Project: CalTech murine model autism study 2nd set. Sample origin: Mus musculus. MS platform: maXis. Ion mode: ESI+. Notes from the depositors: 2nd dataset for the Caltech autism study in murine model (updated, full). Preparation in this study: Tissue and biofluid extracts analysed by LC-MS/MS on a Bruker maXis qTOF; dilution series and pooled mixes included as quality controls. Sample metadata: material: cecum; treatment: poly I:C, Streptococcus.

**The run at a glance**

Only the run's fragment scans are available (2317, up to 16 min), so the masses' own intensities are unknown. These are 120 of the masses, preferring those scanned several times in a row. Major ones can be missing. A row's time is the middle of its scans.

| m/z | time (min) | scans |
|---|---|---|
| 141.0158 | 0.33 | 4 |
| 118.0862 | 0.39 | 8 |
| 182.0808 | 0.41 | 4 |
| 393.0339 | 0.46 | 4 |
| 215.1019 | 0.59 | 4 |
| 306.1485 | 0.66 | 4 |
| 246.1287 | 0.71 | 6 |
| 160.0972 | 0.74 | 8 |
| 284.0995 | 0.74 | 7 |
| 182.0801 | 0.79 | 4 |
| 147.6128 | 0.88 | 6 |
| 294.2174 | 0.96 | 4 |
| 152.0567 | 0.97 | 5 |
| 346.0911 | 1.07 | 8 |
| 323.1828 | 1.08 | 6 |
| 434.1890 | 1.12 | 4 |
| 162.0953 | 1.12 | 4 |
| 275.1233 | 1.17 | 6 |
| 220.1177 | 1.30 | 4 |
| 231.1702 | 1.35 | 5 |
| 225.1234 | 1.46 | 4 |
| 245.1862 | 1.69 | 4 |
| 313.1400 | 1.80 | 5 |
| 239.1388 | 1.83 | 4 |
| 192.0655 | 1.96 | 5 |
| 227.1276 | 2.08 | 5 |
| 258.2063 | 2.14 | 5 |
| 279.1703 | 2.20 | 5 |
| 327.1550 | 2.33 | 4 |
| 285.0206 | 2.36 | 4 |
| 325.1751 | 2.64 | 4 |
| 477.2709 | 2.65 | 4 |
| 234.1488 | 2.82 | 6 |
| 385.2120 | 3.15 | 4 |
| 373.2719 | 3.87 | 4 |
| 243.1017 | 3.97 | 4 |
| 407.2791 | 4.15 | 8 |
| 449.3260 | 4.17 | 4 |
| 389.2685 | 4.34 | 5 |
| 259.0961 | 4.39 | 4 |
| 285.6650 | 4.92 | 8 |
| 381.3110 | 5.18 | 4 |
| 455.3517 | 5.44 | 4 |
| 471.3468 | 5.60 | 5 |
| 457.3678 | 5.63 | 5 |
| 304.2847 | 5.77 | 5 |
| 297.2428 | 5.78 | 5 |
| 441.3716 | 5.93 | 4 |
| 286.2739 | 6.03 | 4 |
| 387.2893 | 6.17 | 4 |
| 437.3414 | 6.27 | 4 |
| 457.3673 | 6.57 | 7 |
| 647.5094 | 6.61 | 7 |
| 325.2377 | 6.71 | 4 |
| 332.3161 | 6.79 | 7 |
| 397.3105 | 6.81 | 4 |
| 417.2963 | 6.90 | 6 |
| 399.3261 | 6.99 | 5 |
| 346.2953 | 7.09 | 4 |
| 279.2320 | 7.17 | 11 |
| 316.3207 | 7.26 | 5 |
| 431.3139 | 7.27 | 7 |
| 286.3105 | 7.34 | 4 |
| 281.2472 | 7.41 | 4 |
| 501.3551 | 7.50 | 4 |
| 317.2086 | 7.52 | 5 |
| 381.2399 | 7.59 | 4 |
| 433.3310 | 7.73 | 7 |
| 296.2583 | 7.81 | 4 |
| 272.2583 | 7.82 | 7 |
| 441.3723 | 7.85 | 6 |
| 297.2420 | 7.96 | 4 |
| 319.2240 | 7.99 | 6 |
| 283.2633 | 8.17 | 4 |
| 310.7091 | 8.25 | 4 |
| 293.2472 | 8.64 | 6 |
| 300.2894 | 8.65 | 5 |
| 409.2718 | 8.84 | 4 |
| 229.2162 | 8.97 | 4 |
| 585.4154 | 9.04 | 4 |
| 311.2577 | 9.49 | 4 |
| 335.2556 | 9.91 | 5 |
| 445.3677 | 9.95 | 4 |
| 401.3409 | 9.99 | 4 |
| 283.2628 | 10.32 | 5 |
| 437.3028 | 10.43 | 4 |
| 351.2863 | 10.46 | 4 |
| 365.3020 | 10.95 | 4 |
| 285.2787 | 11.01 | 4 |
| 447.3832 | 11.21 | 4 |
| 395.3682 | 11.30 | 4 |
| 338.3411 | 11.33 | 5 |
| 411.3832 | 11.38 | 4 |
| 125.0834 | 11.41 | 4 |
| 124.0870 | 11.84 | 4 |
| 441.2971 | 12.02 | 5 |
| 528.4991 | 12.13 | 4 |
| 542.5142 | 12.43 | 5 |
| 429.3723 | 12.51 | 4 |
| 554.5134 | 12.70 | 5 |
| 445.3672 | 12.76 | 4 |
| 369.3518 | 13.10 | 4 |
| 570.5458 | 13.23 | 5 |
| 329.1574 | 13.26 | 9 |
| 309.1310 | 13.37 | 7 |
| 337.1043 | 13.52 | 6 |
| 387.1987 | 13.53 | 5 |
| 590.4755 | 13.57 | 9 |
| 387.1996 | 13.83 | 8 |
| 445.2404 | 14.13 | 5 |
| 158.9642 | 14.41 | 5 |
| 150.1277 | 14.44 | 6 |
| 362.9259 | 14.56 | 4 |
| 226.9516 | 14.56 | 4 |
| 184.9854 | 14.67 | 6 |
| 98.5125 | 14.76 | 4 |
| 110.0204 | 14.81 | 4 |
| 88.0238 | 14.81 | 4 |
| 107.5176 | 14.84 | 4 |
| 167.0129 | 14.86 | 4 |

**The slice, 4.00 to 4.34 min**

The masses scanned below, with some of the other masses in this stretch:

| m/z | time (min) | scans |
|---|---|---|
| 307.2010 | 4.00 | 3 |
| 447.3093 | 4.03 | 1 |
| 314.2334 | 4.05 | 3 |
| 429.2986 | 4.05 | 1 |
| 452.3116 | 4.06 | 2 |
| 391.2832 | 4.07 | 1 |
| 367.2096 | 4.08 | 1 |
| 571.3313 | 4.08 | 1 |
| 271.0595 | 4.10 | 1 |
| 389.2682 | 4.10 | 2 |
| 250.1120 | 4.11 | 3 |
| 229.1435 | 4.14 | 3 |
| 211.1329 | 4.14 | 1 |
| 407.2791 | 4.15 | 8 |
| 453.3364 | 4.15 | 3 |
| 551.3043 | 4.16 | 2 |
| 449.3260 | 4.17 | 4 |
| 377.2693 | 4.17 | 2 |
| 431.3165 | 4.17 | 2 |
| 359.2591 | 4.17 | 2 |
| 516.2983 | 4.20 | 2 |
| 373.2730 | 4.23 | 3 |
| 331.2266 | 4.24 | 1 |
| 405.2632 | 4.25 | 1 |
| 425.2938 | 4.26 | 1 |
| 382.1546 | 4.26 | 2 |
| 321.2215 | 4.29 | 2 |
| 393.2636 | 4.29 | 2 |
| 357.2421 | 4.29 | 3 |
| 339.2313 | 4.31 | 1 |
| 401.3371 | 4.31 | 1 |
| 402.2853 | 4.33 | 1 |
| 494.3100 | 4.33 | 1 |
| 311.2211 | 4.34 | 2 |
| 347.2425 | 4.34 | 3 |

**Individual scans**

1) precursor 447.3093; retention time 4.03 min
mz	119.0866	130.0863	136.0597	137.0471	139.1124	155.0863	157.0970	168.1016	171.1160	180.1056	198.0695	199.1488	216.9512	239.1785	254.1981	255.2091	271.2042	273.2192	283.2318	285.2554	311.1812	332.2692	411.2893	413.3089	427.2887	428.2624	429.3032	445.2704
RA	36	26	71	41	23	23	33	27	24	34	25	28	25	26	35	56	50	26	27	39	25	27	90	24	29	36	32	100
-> Best ion formula, uncertain: C27H43O5+.

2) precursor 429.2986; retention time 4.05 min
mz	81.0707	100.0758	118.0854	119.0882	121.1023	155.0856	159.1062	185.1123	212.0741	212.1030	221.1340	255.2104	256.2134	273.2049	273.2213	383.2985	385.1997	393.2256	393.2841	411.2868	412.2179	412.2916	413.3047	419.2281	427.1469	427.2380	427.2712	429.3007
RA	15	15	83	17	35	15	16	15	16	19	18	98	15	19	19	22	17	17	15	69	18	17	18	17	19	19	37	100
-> Best ion formula, uncertain: C27H41O4+.

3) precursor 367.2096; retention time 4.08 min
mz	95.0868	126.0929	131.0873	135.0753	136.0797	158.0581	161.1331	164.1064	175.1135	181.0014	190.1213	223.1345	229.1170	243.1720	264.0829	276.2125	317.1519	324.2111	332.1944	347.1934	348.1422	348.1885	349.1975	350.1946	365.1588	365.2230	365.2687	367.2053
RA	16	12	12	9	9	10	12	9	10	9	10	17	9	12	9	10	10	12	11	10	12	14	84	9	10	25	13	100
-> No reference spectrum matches. No confident formula. Mass differences fit H2O to 349.1975. Fragments with one fitting formula: 161.1331 C12H17+.

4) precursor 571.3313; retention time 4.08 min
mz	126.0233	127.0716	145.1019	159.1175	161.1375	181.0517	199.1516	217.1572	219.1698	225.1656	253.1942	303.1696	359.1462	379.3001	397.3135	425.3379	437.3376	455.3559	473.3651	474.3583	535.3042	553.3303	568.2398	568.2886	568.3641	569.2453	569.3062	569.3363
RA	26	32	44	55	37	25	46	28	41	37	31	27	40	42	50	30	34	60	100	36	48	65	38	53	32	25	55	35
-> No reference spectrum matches. No confident formula. Fragments with one fitting formula: 159.1175 C12H15+, 145.1019 C11H13+.

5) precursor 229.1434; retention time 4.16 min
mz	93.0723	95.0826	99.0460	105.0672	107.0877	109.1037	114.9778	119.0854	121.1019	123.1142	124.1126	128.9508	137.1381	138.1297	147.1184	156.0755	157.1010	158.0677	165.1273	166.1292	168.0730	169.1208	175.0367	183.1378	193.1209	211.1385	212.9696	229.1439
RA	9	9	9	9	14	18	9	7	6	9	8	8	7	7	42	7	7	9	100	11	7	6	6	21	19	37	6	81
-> Likely formula C12H20O4 ([M+H]+, ion C12H21O4+).
Peaks: 229.1439: C12H21O4+ precursor | 193.1209: C12H17O2+ (2 H2O lost) | 183.1378: C11H19O2+ (CH2O2 lost) | 165.1273: C11H17O+ (CH2O2 + H2O lost) | 157.1010: C12H13+ | 121.1019: C9H13+ | 119.0854: C9H11+

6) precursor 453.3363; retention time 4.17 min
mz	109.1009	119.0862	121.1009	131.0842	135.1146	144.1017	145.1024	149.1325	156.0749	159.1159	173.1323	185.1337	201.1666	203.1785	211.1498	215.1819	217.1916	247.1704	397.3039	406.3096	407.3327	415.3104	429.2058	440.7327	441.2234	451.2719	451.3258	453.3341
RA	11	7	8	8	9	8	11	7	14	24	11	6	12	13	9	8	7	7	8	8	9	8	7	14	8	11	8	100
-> Composition C30H45O3+; not identified further.

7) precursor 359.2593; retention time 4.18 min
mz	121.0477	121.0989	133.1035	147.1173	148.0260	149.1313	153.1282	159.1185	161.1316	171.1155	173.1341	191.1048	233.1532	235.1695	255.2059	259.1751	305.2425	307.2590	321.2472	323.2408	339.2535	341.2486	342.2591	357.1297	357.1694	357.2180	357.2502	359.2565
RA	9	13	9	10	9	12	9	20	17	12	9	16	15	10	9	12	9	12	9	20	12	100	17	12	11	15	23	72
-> Composition C23H35O3+; not identified further.

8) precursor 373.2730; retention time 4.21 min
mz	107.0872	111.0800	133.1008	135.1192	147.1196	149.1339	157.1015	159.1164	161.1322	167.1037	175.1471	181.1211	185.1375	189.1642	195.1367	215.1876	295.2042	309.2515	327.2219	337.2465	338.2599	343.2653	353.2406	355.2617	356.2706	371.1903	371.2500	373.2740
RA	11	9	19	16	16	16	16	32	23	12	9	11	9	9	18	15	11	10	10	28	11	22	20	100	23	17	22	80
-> Composition C24H37O3+; not identified further.
Peaks: 373.2740: C24H37O3+ precursor | 356.2706: C24H36O2+• | 355.2617: C24H35O2+ (H2O lost) | 343.2653: C23H35O2+ (CH2O lost) | 338.2599: C24H34O+• | 295.2042: C21H27O+ | 195.1367: C12H19O2+ | 189.1642: C14H21+ | 181.1211: C11H17O2+ | 175.1471: C13H19+ | 161.1322: C12H17+ | 159.1164: C12H15+ | 157.1015: C12H13+ | 133.1008: C10H13+ | 111.0800: C7H11O+

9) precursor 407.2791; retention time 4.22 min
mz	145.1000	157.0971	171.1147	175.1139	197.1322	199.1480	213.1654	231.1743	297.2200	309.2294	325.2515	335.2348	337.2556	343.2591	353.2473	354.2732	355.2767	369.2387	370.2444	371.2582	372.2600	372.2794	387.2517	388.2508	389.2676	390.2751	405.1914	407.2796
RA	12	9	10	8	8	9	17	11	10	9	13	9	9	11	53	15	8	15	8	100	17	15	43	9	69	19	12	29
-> Likely formula C24H38O5 ([M+H]+, ion C24H39O5+). Likely class: Steroids and steroid derivatives.
Peaks: 407.2796: C24H39O5+ precursor | 390.2751: C24H38O4+• | 389.2676: C24H37O4+ (H2O lost) | 371.2582: C24H35O3+ (2 H2O lost) | 353.2473: C24H33O2+ (3 H2O lost) | 335.2348: C24H31O+ | 325.2515: C23H33O+ | 297.2200: C21H29O+ | 231.1743: C16H23O+ | 213.1654: C16H21+ | 199.1480: C15H19+ | 197.1322: C15H17+ | 145.1000: C11H13+

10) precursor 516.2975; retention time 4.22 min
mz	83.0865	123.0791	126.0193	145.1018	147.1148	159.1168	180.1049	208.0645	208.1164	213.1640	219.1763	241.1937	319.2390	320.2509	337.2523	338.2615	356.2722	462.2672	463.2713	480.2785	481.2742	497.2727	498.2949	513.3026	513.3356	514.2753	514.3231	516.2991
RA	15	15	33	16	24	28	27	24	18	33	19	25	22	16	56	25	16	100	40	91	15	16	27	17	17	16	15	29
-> Likely formula C26H45NO7S ([M+H]+, ion C26H46NO7S+).
Structure candidates for C26H45NO7S [M+H]+, most likely first: taurohyocholic acid, CC(CCC(=O)NCCS(=O)(=O)O)C1CCC2C3C(O)C(O)C4CC(O)CCC4(C)C3CCC12C: 0.06 | CC(CCC(=O)NCCS(=O)(=O)O)C1CCC2C3(O)CCC4CC(O)CCC4(C)C3CC(O)C12C: 0.05 | other: 0.89
Peaks: 516.2991: C26H46NO7S+ precursor | 480.2785: C26H42NO5S+ (2 H2O lost) | 462.2672: C26H40NO4S+ (3 H2O lost) | 337.2523: C24H33O+ | 241.1937: C18H25+ | 219.1763: C12H27OS+ | 213.1640: C16H21+ | 208.0645: C7H14NO4S+ | 180.1049: C7H18NO2S+ | 159.1168: C12H15+ | 145.1018: C11H13+ | 126.0193: C5H4NO3+ | 83.0865: C6H11+

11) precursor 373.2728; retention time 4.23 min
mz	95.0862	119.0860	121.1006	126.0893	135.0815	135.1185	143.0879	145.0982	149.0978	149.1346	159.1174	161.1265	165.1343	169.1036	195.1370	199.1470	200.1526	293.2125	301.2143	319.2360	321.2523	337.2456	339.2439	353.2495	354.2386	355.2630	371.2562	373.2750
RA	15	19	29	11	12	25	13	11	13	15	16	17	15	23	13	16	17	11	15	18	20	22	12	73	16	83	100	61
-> Best ion formula, uncertain: C24H37O3+.

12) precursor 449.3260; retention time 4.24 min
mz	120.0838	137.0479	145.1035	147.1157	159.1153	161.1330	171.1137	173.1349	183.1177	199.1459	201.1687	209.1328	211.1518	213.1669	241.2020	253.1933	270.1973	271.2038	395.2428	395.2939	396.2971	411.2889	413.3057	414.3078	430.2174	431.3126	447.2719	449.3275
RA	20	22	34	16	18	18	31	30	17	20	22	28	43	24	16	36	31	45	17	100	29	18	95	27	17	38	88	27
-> Composition C27H45O5+; not identified further.

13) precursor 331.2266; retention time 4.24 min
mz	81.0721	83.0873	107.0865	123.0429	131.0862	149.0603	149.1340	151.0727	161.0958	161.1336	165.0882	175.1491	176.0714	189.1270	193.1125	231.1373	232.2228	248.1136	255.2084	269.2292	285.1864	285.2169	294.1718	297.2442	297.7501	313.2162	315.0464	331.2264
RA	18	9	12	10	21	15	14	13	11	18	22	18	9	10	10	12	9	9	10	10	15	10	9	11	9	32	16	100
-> Composition C21H31O3+; not identified further.

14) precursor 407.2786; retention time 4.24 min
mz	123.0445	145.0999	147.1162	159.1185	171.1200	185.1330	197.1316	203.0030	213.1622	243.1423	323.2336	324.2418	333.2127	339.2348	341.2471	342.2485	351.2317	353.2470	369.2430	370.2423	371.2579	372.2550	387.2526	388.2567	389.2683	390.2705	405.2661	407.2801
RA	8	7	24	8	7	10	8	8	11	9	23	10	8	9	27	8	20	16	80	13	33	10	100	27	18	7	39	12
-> Composition C24H39O5+; not identified further.

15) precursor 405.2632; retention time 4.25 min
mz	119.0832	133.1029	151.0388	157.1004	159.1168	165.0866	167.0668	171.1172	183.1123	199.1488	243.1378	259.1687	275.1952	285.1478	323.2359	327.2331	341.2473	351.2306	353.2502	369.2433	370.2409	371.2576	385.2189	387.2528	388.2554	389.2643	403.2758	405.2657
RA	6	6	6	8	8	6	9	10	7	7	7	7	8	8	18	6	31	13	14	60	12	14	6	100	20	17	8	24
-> Composition C24H37O5+; not identified further.
Peaks: 405.2657: C24H37O5+ precursor | 387.2528: C24H35O4+ (H2O lost) | 369.2433: C24H33O3+ (2 H2O lost) | 351.2306: C24H31O2+ (3 H2O lost) | 341.2473: C23H33O2+ (CH2O2 + H2O lost) | 327.2331: C22H31O2+ (C2H6O3 lost) | 323.2359: C23H31O+ | 259.1687: C17H23O2+ | 243.1378: C16H19O2+ | 199.1488: C15H19+ | 171.1172: C13H15+ | 159.1168: C12H15+ | 157.1004: C12H13+ | 151.0388: C8H7O3+

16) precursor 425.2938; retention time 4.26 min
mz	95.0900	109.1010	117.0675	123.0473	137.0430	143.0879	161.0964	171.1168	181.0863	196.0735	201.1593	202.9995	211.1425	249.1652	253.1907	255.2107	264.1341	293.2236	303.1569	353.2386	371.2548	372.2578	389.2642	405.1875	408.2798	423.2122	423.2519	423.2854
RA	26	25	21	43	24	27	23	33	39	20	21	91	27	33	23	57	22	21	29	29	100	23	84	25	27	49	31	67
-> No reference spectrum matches. No confident formula. Fragments with one fitting formula: 171.1168 C13H15+, 109.1010 C8H13+.

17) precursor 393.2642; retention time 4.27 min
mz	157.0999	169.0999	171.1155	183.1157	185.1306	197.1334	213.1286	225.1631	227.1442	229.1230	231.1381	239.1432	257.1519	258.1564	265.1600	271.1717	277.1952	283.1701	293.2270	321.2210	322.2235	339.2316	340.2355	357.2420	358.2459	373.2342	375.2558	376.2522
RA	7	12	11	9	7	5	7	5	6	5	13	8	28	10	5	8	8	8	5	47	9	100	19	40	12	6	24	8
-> [M+H]+ of C23H36O5; a weak lead is CC(CC(=O)O)C1CCC2C3C(=O)CC4CC(O)CCC4(C)C3CC(O)C12C or something close to it.
Structure candidates for C23H36O5 [M+H]+, most likely first: CC(CC(=O)O)C1CCC2C3C(=O)CC4CC(O)CCC4(C)C3CC(O)C12C: 0.40 | 20,22-dihydrodigoxigenin, CC12CCC(O)CC1CCC1C2CC(O)C2(C)C(C3COC(=O)C3)CCC12O: 0.06 | other: 0.54
Peaks: 375.2558: C23H35O4+ (H2O lost) | 357.2420: C23H33O3+ (2 H2O lost) | 339.2316: C23H31O2+ (3 H2O lost) | 321.2210: C23H29O+ | 293.2270: C22H29+ | 277.1952: C21H25+ | 231.1381: C15H19O2+ | 213.1286: C15H17O+ | 197.1334: C15H17+ | 183.1157: C14H15+ | 171.1155: C13H15+ | 169.0999: C13H13+ | 157.0999: C12H13+

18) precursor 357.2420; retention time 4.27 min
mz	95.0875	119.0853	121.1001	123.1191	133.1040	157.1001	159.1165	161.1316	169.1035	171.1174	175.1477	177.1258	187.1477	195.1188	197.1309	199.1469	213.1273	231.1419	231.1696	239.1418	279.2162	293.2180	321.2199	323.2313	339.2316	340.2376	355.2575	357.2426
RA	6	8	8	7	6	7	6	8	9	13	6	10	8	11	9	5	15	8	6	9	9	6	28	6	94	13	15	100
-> Appears at about the same time as scan 17, and the two masses fit one molecule, C23H36O5, as [M+H]+ there and [M+H-2H2O]+ here. The ion is then C23H33O3+.
Peaks: 357.2426: C23H33O3+ precursor | 339.2316: C23H31O2+ (H2O lost) | 321.2199: C23H29O+ (2 H2O lost) | 239.1418: C17H19O+ | 213.1273: C15H17O+ | 199.1469: C15H19+ | 197.1309: C15H17+ | 187.1477: C14H19+ | 175.1477: C13H19+ | 171.1174: C13H15+ | 161.1316: C12H17+ | 159.1165: C12H15+ | 157.1001: C12H13+ | 121.1001: C9H13+ | 119.0853: C9H11+

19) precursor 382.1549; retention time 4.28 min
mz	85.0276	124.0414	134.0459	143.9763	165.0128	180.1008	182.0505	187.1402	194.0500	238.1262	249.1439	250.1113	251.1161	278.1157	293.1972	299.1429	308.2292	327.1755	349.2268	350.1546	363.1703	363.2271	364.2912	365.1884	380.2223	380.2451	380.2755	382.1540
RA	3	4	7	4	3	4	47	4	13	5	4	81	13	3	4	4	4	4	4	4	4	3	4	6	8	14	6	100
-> Likely CSc1nc(NCC=C(C)C)c2ncn(C3OC(CO)C(O)C3O)c2n1 (C16H23N5O4S, [M+H]+).
Structure candidates for C16H23N5O4S [M+H]+, most likely first: CSc1nc(NCC=C(C)C)c2ncn(C3OC(CO)C(O)C3O)c2n1: 0.71 | other: 0.29
Peaks: 382.1540: C16H24N5O4S+ precursor | 299.1429: C14H23N2O3S+ (C2HN3O lost) | 238.1262: C13H20NOS+ | 194.0500: C7H8N5S+ | 165.0128: C7H5N2OS+ | 85.0276: C4H5O2+

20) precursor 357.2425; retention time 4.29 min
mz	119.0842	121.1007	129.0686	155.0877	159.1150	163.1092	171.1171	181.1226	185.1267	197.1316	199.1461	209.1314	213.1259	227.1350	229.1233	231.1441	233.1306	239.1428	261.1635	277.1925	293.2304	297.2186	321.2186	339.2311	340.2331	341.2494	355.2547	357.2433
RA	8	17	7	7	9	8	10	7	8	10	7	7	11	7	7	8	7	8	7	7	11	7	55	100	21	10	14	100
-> Appears at about the same time as scan 17, and together they fit one molecule, C23H36O5, as [M+H]+ there and [M+H-2H2O]+ here. So this ion is probably C23H33O3+.
Peaks: 357.2433: C23H33O3+ precursor | 339.2311: C23H31O2+ (H2O lost) | 261.1635: C20H21+ | 239.1428: C17H19O+ | 229.1233: C15H17O2+ | 213.1259: C15H17O+ | 209.1314: C16H17+ | 197.1316: C15H17+ | 181.1226: C11H17O2+ | 171.1171: C13H15+ | 129.0686: C10H9+ | 121.1007: C9H13+

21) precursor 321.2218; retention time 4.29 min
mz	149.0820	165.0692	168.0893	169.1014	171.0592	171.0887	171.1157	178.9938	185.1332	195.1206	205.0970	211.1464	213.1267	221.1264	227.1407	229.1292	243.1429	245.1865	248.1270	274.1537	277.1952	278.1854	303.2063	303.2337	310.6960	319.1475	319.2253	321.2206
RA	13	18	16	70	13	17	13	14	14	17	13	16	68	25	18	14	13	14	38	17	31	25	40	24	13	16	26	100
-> Best ion formula, uncertain: C23H29O+. Much of the strong signal is not assigned to this ion.

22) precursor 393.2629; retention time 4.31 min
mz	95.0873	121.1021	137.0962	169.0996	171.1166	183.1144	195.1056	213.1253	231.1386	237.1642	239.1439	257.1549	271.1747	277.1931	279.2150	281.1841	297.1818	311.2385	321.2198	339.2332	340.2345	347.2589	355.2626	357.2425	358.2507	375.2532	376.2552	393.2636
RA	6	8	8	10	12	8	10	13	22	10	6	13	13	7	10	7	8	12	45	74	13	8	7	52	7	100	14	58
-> Likely formula C23H36O5 ([M+H]+, ion C23H37O5+).
Structure candidates for C23H36O5 [M+H]+, most likely first: 20,22-dihydrodigoxigenin, CC12CCC(O)CC1CCC1C2CC(O)C2(C)C(C3COC(=O)C3)CCC12O: 0.07 | CC(CC(=O)O)C1CCC2C3C(=O)CC4CC(O)CCC4(C)C3CC(O)C12C: 0.06 | other: 0.87
Peaks: 393.2636: C23H37O5+ precursor | 375.2532: C23H35O4+ (H2O lost) | 357.2425: C23H33O3+ (2 H2O lost) | 347.2589: C22H35O3+ (CH2O2 lost) | 339.2332: C23H31O2+ (3 H2O lost) | 321.2198: C23H29O+ | 311.2385: C22H31O+ | 279.2150: C14H31O5+ | 277.1931: C21H25+ | 231.1386: C15H19O2+ | 171.1166: C13H15+ | 137.0962: C9H13O+ | 121.1021: C9H13+

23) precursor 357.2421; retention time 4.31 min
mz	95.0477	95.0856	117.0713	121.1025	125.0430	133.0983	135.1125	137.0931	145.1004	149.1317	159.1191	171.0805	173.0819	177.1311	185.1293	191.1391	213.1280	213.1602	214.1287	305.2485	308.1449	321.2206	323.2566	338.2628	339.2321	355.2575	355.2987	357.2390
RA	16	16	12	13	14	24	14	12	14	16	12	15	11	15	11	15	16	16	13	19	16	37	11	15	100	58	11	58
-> Appears at about the same time as scan 17, and the two masses fit one molecule, C23H36O5, as [M+H]+ there and [M+H-2H2O]+ here. From this scan alone: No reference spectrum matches. No confident formula. Mass differences fit H2O to 339.2321, 2 H2O to 321.2206. Fragments with one fitting formula: 95.0856 C7H11+.

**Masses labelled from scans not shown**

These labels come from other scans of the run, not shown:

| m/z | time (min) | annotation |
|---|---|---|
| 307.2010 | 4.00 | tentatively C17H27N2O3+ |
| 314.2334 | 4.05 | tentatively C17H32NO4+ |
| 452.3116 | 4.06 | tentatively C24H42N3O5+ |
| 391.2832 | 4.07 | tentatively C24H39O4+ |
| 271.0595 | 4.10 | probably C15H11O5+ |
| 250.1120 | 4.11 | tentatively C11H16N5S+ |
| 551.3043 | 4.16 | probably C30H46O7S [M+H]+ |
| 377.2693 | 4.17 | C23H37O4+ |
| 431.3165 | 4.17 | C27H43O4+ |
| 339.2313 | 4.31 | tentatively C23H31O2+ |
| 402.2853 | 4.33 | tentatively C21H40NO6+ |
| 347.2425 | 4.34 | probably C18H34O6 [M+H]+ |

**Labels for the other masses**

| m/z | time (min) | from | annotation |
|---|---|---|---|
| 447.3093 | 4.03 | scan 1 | tentatively C27H43O5+ |
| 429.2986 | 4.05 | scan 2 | tentatively C27H41O4+ |
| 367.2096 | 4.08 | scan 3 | unlabelled |
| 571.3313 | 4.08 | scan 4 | unlabelled |
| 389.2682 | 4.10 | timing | probably [M+H-H2O]+ of the molecule that gives 407.2791 (C24H38O5) |
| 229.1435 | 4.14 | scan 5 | probably C12H20O4 [M+H]+ |
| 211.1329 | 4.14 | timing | probably [M+H-H2O]+ of the molecule that gives 229.1435 (C12H20O4) |
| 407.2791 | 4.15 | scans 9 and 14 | probably C24H38O5 [M+H]+ |
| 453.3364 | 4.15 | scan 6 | probably C30H45O3+ |
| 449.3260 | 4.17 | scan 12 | probably C27H45O5+ |
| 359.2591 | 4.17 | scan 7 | probably C23H35O3+ |
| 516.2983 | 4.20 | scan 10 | probably C26H45NO7S [M+H]+ |
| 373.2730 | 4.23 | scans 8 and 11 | C24H37O3+ |
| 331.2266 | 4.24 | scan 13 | probably C21H31O3+ |
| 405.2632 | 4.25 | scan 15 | C24H37O5+ |
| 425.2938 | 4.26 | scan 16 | unlabelled |
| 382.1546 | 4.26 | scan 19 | likely CSc1nc(NCC=C(C)C)c2ncn(C3OC(CO)C(O)C3O)c2n1, C16H23N5O4S [M+H]+ |
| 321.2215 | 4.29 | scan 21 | tentatively C23H29O+ (the spectrum may be mixed) |
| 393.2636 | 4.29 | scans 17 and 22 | tentatively CC(CC(=O)O)C1CCC2C3C(=O)CC4CC(O)CCC4(C)C3CC(O)C12C or an isomer, C23H36O5 [M+H]+ |
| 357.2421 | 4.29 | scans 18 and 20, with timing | probably [M+H-2H2O]+ of the molecule that gives 393.2636 (C23H36O5) |
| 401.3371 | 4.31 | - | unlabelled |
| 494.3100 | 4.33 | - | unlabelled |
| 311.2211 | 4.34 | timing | probably [M+H-2H2O]+ of the molecule that gives 347.2425 (C18H34O6) |

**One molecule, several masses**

- At 4.14 min, 2 masses probably come from one molecule, C12H20O4: 229.1435 [M+H]+ and 211.1329 [M+H-H2O]+.
- At 4.15 min, 2 masses probably come from one molecule, C24H38O5: 407.2791 [M+H]+ and 389.2682 [M+H-H2O]+.
- At 4.29 min, 2 masses probably come from one molecule, tentatively CC(CC(=O)O)C1CCC2C3C(=O)CC4CC(O)CCC4(C)C3CC(O)C12C or an isomer (C23H36O5): 393.2636 [M+H]+ and 357.2421 [M+H-2H2O]+.
- At 4.34 min, 2 masses probably come from one molecule, C18H34O6: 347.2425 [M+H]+ and 311.2211 [M+H-2H2O]+.